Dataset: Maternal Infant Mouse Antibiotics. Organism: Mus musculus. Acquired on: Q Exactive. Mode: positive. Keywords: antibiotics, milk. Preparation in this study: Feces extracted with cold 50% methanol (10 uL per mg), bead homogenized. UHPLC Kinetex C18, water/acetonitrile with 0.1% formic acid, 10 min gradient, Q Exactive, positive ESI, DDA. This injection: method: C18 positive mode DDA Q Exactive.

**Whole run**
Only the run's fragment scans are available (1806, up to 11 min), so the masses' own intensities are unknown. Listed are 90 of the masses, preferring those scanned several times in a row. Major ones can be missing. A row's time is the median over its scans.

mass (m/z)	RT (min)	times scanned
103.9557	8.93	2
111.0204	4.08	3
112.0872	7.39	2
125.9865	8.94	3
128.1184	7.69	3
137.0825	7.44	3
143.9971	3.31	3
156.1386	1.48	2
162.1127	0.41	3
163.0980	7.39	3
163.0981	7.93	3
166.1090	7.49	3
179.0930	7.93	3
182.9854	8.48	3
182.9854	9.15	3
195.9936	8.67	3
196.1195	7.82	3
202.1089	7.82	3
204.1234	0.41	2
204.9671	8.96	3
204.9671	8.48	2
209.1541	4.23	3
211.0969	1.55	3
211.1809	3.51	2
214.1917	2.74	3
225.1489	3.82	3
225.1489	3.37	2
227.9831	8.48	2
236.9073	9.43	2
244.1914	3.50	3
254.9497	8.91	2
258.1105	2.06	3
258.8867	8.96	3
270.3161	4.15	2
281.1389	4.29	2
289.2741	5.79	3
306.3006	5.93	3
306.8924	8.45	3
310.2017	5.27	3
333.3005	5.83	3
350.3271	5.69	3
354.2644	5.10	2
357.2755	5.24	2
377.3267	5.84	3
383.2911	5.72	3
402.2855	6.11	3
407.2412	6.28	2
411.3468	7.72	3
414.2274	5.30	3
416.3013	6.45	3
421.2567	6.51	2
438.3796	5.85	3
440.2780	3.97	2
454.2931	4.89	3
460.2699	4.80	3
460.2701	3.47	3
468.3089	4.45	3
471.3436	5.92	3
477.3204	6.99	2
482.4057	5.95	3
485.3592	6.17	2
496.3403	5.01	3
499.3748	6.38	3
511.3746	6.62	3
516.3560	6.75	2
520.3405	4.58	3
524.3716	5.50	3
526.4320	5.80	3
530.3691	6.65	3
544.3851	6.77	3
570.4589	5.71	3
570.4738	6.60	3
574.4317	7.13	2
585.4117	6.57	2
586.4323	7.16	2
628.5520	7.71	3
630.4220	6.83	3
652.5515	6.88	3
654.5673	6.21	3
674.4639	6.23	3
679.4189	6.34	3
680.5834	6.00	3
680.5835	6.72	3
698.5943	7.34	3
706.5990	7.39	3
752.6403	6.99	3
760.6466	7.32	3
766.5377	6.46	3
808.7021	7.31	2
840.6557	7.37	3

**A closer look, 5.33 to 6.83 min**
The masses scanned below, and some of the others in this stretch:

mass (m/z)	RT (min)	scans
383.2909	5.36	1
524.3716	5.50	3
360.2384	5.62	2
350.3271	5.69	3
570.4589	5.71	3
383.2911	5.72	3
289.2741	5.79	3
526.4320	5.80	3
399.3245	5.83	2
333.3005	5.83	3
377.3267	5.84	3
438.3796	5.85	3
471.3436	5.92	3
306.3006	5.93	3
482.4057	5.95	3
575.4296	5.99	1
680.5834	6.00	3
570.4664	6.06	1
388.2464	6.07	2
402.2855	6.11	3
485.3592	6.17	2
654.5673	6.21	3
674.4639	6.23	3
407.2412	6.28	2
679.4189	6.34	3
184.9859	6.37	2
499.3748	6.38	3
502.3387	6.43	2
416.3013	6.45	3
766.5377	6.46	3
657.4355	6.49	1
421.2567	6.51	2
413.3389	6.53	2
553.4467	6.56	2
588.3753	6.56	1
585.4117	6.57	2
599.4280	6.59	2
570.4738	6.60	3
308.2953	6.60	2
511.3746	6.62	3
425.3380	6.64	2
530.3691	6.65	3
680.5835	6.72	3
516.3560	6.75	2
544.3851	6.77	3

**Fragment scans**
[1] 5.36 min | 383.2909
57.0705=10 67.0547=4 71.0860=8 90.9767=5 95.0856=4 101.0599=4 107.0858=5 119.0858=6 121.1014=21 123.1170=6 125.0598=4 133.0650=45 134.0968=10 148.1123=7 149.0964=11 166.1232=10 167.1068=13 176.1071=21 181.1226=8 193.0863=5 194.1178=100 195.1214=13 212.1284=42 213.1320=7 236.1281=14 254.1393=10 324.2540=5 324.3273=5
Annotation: Likely formula C21H35NO4 ([M+NH4]+, ion C21H39N2O4+).
Fragment ions:
  m/z 57.0705 C4H9+
  m/z 71.0860 C5H11+
  m/z 95.0856 C7H11+
  m/z 107.0858 C8H11+
  m/z 119.0858 C9H11+
  m/z 121.1014 C9H13+
  m/z 123.1170 C9H15+
  m/z 125.0598 C7H9O2+
  m/z 133.0650 C9H9O+
  m/z 134.0968 C9H12N+
  m/z 148.1123 C10H14N+
  m/z 149.0964 C10H13O+
  m/z 166.1232 C10H16NO+
  m/z 167.1068 C10H15O2+
  m/z 176.1071 C11H14NO+
  m/z 181.1226 C11H17O2+
  m/z 193.0863 C11H13O3+
  m/z 194.1178 C11H16NO2+
  m/z 212.1284 C11H18NO3+
  m/z 254.1393 C13H20NO4+
  m/z 324.2540 C19H34NO3+ loss of C2H5NO

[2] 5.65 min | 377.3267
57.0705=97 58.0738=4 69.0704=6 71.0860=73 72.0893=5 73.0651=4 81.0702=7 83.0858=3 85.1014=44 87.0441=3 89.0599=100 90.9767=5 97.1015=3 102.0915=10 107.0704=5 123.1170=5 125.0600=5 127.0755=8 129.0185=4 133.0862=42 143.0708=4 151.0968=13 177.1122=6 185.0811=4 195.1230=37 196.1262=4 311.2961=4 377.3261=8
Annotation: [M+H]+ of C21H44O5; a weak lead is 2-[2-[2-(2-tridecoxyethoxy)ethoxy]ethoxy]ethanol, CCCCCCCCCCCCCOCCOCCOCCOCCO or something close to it.
Fragment ions:
  m/z 57.0705 C4H9+
  m/z 69.0704 C5H9+
  m/z 71.0860 C5H11+
  m/z 73.0651 C4H9O+
  m/z 81.0702 C6H9+
  m/z 85.1014 C6H13+
  m/z 107.0704 C4H11O3+
  m/z 123.1170 C9H15+
  m/z 125.0600 C7H9O2+
  m/z 127.0755 C7H11O2+
  m/z 143.0708 C7H11O3+
  m/z 151.0968 C6H15O4+
  m/z 195.1230 C8H19O5+
  m/z 377.3261 precursor

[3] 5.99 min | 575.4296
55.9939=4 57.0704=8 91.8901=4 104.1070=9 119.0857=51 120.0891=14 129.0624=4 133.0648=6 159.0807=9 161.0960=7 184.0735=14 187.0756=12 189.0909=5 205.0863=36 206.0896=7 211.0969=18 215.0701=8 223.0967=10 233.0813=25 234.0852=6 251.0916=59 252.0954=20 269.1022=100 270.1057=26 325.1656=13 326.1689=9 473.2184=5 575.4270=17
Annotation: Best ion formula, uncertain: C33H60NaO6+. This ion alone may not settle the call.

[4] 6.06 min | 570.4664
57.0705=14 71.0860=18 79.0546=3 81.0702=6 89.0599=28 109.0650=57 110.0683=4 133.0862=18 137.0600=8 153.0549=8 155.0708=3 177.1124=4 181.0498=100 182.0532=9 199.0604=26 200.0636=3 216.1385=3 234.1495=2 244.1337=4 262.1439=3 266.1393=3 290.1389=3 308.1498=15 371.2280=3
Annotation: Fragments with one fitting formula: 153.0549 C8H9O3+, 137.0600 C8H9O2+, 133.0862 C6H13O3+, 109.0650 C7H9O+, 89.0599 C4H9O2+, 81.0702 C6H9+, 71.0860 C5H11+.

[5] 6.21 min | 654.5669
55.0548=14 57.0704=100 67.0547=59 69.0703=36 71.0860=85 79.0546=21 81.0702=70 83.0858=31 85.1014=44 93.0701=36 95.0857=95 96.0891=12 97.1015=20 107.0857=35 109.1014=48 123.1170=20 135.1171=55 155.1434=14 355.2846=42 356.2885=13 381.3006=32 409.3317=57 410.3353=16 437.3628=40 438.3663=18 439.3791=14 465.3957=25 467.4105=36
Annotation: triacylglycerol; TG 36:1; C39H72O6; [M+NH4]+. Sum composition; the individual chains are not resolved.
Fragment ions:
  m/z 55.0548 C4H7+
  m/z 57.0704 C4H9+
  m/z 67.0547 C5H7+
  m/z 69.0703 C5H9+
  m/z 71.0860 C5H11+
  m/z 79.0546 C6H7+
  m/z 81.0702 C6H9+
  m/z 83.0858 C6H11+
  m/z 85.1014 C6H13+
  m/z 93.0701 C7H9+
  m/z 95.0857 C7H11+
  m/z 97.1015 C7H13+
  m/z 107.0857 C8H11+
  m/z 109.1014 C8H13+
  m/z 123.1170 C9H15+
  m/z 135.1171 C10H15+
  m/z 155.1434 C10H19O+
  m/z 355.2846 C21H39O4+
  m/z 381.3006 C23H41O4+
  m/z 409.3317 C25H45O4+
  m/z 437.3628 C27H49O4+
  m/z 439.3791 C27H51O4+
  m/z 465.3957 C29H53O4+
  m/z 467.4105 C29H55O4+

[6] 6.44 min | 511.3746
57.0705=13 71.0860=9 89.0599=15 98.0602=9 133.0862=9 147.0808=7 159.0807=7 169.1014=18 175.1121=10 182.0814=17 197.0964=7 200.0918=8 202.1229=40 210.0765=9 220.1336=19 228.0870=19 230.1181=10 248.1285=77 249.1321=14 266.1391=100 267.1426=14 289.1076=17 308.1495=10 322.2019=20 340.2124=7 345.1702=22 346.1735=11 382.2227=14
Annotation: Fragments with one fitting formula: 169.1014 C13H13+, 133.0862 C6H13O3+, 98.0602 C5H8NO+, 89.0599 C4H9O2+, 71.0860 C5H11+. Tentative formulas, best first: C28H51N2O6+, score 0.49.

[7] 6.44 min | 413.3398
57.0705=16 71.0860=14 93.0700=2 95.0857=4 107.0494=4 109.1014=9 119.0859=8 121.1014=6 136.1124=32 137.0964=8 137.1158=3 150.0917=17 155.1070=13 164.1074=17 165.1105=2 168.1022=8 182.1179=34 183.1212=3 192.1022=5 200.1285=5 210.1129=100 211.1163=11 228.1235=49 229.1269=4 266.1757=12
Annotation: Best ion formula, uncertain: C23H45N2O4+.
Fragment ions:
  m/z 57.0705 C4H9+
  m/z 71.0860 C5H11+
  m/z 95.0857 C7H11+
  m/z 109.1014 C8H13+
  m/z 119.0859 C9H11+
  m/z 121.1014 C9H13+
  m/z 136.1124 C9H14N+
  m/z 137.0964 C9H13O+
  m/z 150.0917 C9H12NO+
  m/z 155.1070 C9H15O2+
  m/z 164.1074 C10H14NO+
  m/z 168.1022 C9H14NO2+
  m/z 182.1179 C10H16NO2+
  m/z 192.1022 C11H14NO2+
  m/z 200.1285 C10H18NO3+
  m/z 210.1129 C11H16NO3+
  m/z 228.1235 C11H18NO4+

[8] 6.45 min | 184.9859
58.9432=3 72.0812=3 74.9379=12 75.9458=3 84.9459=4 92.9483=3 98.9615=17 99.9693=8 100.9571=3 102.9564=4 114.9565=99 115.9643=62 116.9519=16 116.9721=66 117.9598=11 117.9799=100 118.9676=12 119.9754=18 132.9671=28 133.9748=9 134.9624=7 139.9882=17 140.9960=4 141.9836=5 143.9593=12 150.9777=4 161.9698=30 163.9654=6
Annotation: Likely inorganic or metal-containing ion.

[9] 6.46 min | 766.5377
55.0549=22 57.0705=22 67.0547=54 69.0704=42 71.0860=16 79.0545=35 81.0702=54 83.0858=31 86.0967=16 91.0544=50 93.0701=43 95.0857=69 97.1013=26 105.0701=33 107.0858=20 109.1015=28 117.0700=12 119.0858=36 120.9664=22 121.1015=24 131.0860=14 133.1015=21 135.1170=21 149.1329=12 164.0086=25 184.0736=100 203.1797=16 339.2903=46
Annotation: Composition C43H77NO8P+; not identified further. This scan alone may not settle the call.
Fragment ions:
  m/z 55.0549 C4H7+
  m/z 57.0705 C4H9+
  m/z 67.0547 C5H7+
  m/z 69.0704 C5H9+
  m/z 71.0860 C5H11+
  m/z 79.0545 C6H7+
  m/z 81.0702 C6H9+
  m/z 83.0858 C6H11+
  m/z 86.0967 C5H12N+
  m/z 91.0544 C7H7+
  m/z 93.0701 C7H9+
  m/z 95.0857 C7H11+
  m/z 97.1013 C7H13+
  m/z 105.0701 C8H9+
  m/z 107.0858 C8H11+
  m/z 109.1015 C8H13+
  m/z 117.0700 C9H9+
  m/z 119.0858 C9H11+
  m/z 121.1015 C9H13+
  m/z 131.0860 C10H11+
  m/z 133.1015 C10H13+
  m/z 135.1170 C10H15+
  m/z 149.1329 C11H17+
  m/z 184.0736 C5H15NO4P+
  m/z 203.1797 C15H23+
  m/z 339.2903 C21H39O3+

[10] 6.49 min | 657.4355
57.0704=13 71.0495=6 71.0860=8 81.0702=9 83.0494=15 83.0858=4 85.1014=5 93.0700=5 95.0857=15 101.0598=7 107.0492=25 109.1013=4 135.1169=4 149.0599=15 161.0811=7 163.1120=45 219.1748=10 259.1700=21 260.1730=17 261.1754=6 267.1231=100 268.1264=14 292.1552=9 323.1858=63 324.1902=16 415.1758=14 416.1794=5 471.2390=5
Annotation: Fragments with one fitting formula: 163.1120 C11H15O+, 161.0811 C7H13O4+, 107.0492 C7H7O+, 101.0598 C5H9O2+, 95.0857 C7H11+, 83.0494 C5H7O+, 81.0702 C6H9+, 71.0860 C5H11+, 71.0495 C4H7O+, 57.0704 C4H9+.

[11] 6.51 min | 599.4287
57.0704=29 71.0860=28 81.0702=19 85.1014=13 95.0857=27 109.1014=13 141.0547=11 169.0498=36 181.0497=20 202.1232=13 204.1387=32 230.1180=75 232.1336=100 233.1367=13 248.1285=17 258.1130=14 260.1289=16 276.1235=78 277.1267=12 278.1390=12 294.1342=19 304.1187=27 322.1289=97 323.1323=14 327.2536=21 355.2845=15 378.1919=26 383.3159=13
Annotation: Best ion formula, uncertain: C35H60NaO6+. The call may need more than this one scan. Much of the strong signal is not assigned to this ion.

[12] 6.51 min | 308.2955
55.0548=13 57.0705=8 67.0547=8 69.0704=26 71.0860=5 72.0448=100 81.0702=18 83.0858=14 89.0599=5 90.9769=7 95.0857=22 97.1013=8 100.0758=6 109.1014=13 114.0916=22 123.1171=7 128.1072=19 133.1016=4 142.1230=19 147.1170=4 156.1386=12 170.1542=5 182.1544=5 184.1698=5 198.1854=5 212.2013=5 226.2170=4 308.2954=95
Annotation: Tentatively the lipid FA 18:2 amide of dimethylamine (C20H37NO, [M+H]+).
Fragment ions:
  m/z 55.0548 C4H7+
  m/z 57.0705 C4H9+
  m/z 67.0547 C5H7+
  m/z 69.0704 C5H9+
  m/z 71.0860 C5H11+
  m/z 72.0448 C3H6NO+
  m/z 81.0702 C6H9+
  m/z 83.0858 C6H11+
  m/z 95.0857 C7H11+
  m/z 97.1013 C7H13+
  m/z 100.0758 C5H10NO+
  m/z 109.1014 C8H13+
  m/z 114.0916 C6H12NO+
  m/z 123.1171 C9H15+
  m/z 128.1072 C7H14NO+
  m/z 142.1230 C8H16NO+
  m/z 156.1386 C9H18NO+
  m/z 170.1542 C10H20NO+
  m/z 182.1544 C11H20NO+
  m/z 184.1698 C11H22NO+
  m/z 198.1854 C12H24NO+
  m/z 212.2013 C13H26NO+ loss of C7H12
  m/z 226.2170 C14H28NO+ loss of C6H10
  m/z 308.2954 precursor

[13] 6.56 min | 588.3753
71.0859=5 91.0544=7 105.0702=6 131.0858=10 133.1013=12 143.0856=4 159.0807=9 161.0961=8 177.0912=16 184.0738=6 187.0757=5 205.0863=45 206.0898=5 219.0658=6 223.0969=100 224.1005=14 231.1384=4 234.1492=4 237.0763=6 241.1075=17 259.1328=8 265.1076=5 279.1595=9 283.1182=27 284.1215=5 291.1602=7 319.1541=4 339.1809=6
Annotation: Tentative formulas, best first: C30H54NO10+, score 0.75. Assuming C30H54NO10+: peaks explained: 339.1809 C18H27O6+, 319.1541 C18H23O5+, 291.1602 C17H23O4+, 283.1182 C14H19O6+, 279.1595 C16H23O4+, 265.1076 C14H17O5+, 259.1328 C16H19O3+, 241.1075 C12H17O5+, 237.0763 C12H13O5+, 234.1492 C14H20NO2+, 223.0969 C12H15O4+, 219.0658 C12H11O4+, 205.0863 C12H13O3+, 187.0757 C12H11O2+, 177.0912 C11H13O2+, 161.0961 C11H13O+, 159.0807 C11H11O+, 133.1013 C10H13+, 131.0858 C10H11+, 105.0702 C8H9+, 91.0544 C7H7+, 71.0859 C5H11+.

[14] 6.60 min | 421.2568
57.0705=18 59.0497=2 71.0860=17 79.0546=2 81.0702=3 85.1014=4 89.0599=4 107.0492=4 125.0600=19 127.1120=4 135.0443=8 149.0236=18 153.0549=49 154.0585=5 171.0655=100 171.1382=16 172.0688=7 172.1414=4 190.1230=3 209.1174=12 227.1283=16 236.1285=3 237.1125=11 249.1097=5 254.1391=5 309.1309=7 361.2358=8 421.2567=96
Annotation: Likely formula C22H38O6 ([M+Na]+, ion C22H38NaO6+).
Fragment ions:
  m/z 57.0705 C4H9+
  m/z 71.0860 C5H11+
  m/z 125.0600 C7H9O2+
  m/z 127.1120 C8H15O+
  m/z 135.0443 C8H7O2+
  m/z 149.0236 C8H5O3+
  m/z 153.0549 C8H9O3+
  m/z 171.0655 C8H11O4+
  m/z 171.1382 C10H19O2+
  m/z 209.1174 C12H17O3+
  m/z 227.1283 C12H19O4+
  m/z 237.1125 C13H17O4+
  m/z 249.1097 C12H18NaO4+
  m/z 309.1309 C14H22NaO6+
  m/z 361.2358 C20H34NaO4+ loss of C2H4O2
  m/z 421.2567 precursor

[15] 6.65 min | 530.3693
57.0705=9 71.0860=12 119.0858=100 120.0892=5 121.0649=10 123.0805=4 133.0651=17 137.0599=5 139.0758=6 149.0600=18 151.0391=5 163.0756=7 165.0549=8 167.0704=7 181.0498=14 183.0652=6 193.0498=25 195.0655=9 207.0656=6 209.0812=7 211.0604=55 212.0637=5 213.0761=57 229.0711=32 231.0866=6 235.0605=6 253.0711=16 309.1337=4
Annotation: Best ion formula, uncertain: C28H52NO8+.
Fragment ions:
  m/z 57.0705 C4H9+
  m/z 71.0860 C5H11+
  m/z 119.0858 C9H11+
  m/z 121.0649 C8H9O+
  m/z 133.0651 C9H9O+
  m/z 137.0599 C8H9O2+
  m/z 139.0758 C8H11O2+
  m/z 149.0600 C9H9O2+
  m/z 151.0391 C8H7O3+
  m/z 163.0756 C10H11O2+
  m/z 165.0549 C9H9O3+
  m/z 167.0704 C9H11O3+
  m/z 181.0498 C9H9O4+
  m/z 183.0652 C9H11O4+
  m/z 193.0498 C10H9O4+
  m/z 195.0655 C10H11O4+
  m/z 207.0656 C11H11O4+
  m/z 209.0812 C11H13O4+
  m/z 211.0604 C10H11O5+
  m/z 213.0761 C10H13O5+
  m/z 229.0711 C10H13O6+
  m/z 231.0866 C10H15O6+
  m/z 235.0605 C12H11O5+
  m/z 253.0711 C12H13O6+

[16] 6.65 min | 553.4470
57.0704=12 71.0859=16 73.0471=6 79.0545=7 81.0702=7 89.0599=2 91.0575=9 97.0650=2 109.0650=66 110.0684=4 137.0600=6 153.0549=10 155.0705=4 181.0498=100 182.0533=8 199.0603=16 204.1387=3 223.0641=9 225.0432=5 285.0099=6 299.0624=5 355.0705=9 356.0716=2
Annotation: Likely formula C33H60O6 ([M+H]+, ion C33H61O6+).
Fragment ions:
  m/z 57.0704 C4H9+
  m/z 71.0859 C5H11+
  m/z 79.0545 C6H7+
  m/z 81.0702 C6H9+
  m/z 109.0650 C7H9O+
  m/z 137.0600 C8H9O2+
  m/z 153.0549 C8H9O3+
  m/z 155.0705 C8H11O3+
  m/z 181.0498 C9H9O4+
  m/z 199.0603 C9H11O5+
Possible structures for C33H60O6 [M+H]+ (probability):
  tris(2-ethylhexyl) cyclohexane-1,2,4-tricarboxylate, CCCCC(CC)COC(=O)C1CCC(C(=O)OCC(CC)CCCC)C(C(=O)OCC(CC)CCCC)C1: 0.07
  trioctyl cyclohexane-1,2,4-tricarboxylate, CCCCCCCCOC(=O)C1CCC(C(=O)OCCCCCCCC)C(C(=O)OCCCCCCCC)C1: 0.04
  tris(2-ethylhexyl) cyclohexane-1,2,3-tricarboxylate, CCCCC(CC)COC(=O)C1CCCC(C(=O)OCC(CC)CCCC)C1C(=O)OCC(CC)CCCC: 0.04
  tris(6-methylheptyl) cyclohexane-1,3,5-tricarboxylate, CC(C)CCCCCOC(=O)C1CC(C(=O)OCCCCCC(C)C)CC(C(=O)OCCCCCC(C)C)C1: 0.04
  other: 0.81

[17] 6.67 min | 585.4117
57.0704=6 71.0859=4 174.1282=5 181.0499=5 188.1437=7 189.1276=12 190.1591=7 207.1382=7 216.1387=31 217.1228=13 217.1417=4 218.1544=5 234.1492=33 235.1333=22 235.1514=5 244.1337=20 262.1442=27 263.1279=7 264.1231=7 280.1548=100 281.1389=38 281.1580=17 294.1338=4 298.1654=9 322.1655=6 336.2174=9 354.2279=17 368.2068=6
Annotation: Tentative formulas, best first: C31H57N2O8+, score 0.77. Assuming C31H57N2O8+: assigned ions: 368.2068 C19H30NO6+, 354.2279 C19H32NO5+, 336.2174 C19H30NO4+, 298.1654 C15H24NO5+, 294.1338 C15H20NO5+, 281.1389 C15H21O5+, 280.1548 C15H22NO4+, 264.1231 C14H18NO4+, 263.1279 C15H19O4+, 262.1442 C15H20NO3+, 244.1337 C15H18NO2+, 235.1333 C14H19O3+, 234.1492 C14H20NO2+, 218.1544 C14H20NO+, 217.1228 C14H17O2+, 216.1387 C14H18NO+, 207.1382 C13H19O2+, 190.1591 C13H20N+, 189.1276 C13H17O+, 188.1437 C13H18N+, 181.0499 C9H9O4+, 174.1282 C12H16N+, 71.0859 C5H11+, 57.0704 C4H9+.

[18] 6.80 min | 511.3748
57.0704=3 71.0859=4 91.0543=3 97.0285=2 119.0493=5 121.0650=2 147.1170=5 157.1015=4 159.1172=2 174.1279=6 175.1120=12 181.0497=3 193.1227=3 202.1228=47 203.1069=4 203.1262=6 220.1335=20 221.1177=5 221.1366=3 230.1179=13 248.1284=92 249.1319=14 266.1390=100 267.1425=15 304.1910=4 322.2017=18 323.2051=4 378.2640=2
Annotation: Best ion formula, uncertain: C28H51N2O6+. This ion alone may not settle the call.
Fragment ions:
  m/z 71.0859 C5H11+
  m/z 119.0493 C8H7O+
  m/z 147.1170 C11H15+
  m/z 174.1279 C12H16N+
  m/z 175.1120 C12H15O+
  m/z 202.1228 C13H16NO+
  m/z 220.1335 C13H18NO2+
  m/z 221.1177 C13H17O3+
  m/z 230.1179 C14H16NO2+
  m/z 248.1284 C14H18NO3+
  m/z 266.1390 C14H20NO4+
  m/z 322.2017 C18H28NO4+

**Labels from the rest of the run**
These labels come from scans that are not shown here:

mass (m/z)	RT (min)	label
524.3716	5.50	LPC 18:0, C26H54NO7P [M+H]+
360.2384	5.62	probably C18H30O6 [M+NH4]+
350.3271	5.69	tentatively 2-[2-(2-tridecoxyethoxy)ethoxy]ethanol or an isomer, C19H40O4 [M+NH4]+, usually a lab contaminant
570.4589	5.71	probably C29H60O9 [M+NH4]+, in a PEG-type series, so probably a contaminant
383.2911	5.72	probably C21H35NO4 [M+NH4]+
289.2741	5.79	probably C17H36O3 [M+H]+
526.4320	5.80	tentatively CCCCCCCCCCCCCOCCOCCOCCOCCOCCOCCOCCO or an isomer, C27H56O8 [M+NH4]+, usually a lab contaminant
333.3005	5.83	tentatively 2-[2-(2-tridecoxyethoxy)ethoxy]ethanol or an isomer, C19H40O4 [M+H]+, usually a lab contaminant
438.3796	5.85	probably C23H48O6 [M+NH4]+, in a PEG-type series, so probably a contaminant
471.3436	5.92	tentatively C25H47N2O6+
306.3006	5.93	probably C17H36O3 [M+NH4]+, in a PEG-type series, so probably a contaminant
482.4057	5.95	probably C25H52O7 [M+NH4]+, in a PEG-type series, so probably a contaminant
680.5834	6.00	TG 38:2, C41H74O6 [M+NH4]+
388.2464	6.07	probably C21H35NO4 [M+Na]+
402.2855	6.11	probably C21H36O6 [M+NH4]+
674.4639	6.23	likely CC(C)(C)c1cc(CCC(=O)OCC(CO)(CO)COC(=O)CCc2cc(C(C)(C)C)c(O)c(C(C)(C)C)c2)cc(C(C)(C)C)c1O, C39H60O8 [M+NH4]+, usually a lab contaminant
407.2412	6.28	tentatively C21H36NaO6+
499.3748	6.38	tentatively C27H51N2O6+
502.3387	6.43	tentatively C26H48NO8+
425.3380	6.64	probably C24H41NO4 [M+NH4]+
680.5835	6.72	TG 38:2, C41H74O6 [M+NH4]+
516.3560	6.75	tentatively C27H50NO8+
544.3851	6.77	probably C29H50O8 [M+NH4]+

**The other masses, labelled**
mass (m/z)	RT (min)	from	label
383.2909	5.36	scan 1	probably C21H35NO4 [M+NH4]+
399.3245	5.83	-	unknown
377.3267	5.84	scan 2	tentatively 2-[2-[2-(2-tridecoxyethoxy)ethoxy]ethoxy]ethanol or an isomer, C21H44O5 [M+H]+, usually a lab contaminant
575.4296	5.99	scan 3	tentatively C33H60NaO6+
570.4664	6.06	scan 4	unknown
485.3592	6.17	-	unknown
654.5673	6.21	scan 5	TG 36:1, C39H72O6 [M+NH4]+
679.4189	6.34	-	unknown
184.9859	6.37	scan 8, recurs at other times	probably an inorganic or metal-containing ion (perhaps background, or a peak's tail)
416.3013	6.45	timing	probably [M+NH4]+ of the molecule that gives 421.2567 (C22H38O6)
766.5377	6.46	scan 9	probably C43H77NO8P+
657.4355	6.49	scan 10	unknown
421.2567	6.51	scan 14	probably C22H38O6 [M+Na]+
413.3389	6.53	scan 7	tentatively C23H45N2O4+
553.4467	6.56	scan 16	probably C33H60O6 [M+H]+
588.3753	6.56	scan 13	unknown
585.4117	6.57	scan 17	unknown
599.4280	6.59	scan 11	tentatively C35H60NaO6+ (the spectrum may be mixed)
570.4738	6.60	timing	probably [M+NH4]+ of the molecule that gives 553.4467 (C33H60O6)
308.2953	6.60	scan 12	tentatively FA 18:2 amide of dimethylamine, C20H37NO [M+H]+
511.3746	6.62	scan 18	tentatively C28H51N2O6+
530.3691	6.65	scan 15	tentatively C28H52NO8+

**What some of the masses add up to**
- At 6.51 min, 2 masses probably come from one molecule, C22H38O6: 421.2567 [M+Na]+ and 416.3013 [M+NH4]+.
- At 6.56 min, 2 masses probably come from one molecule, C33H60O6: 553.4467 [M+H]+ and 570.4738 [M+NH4]+.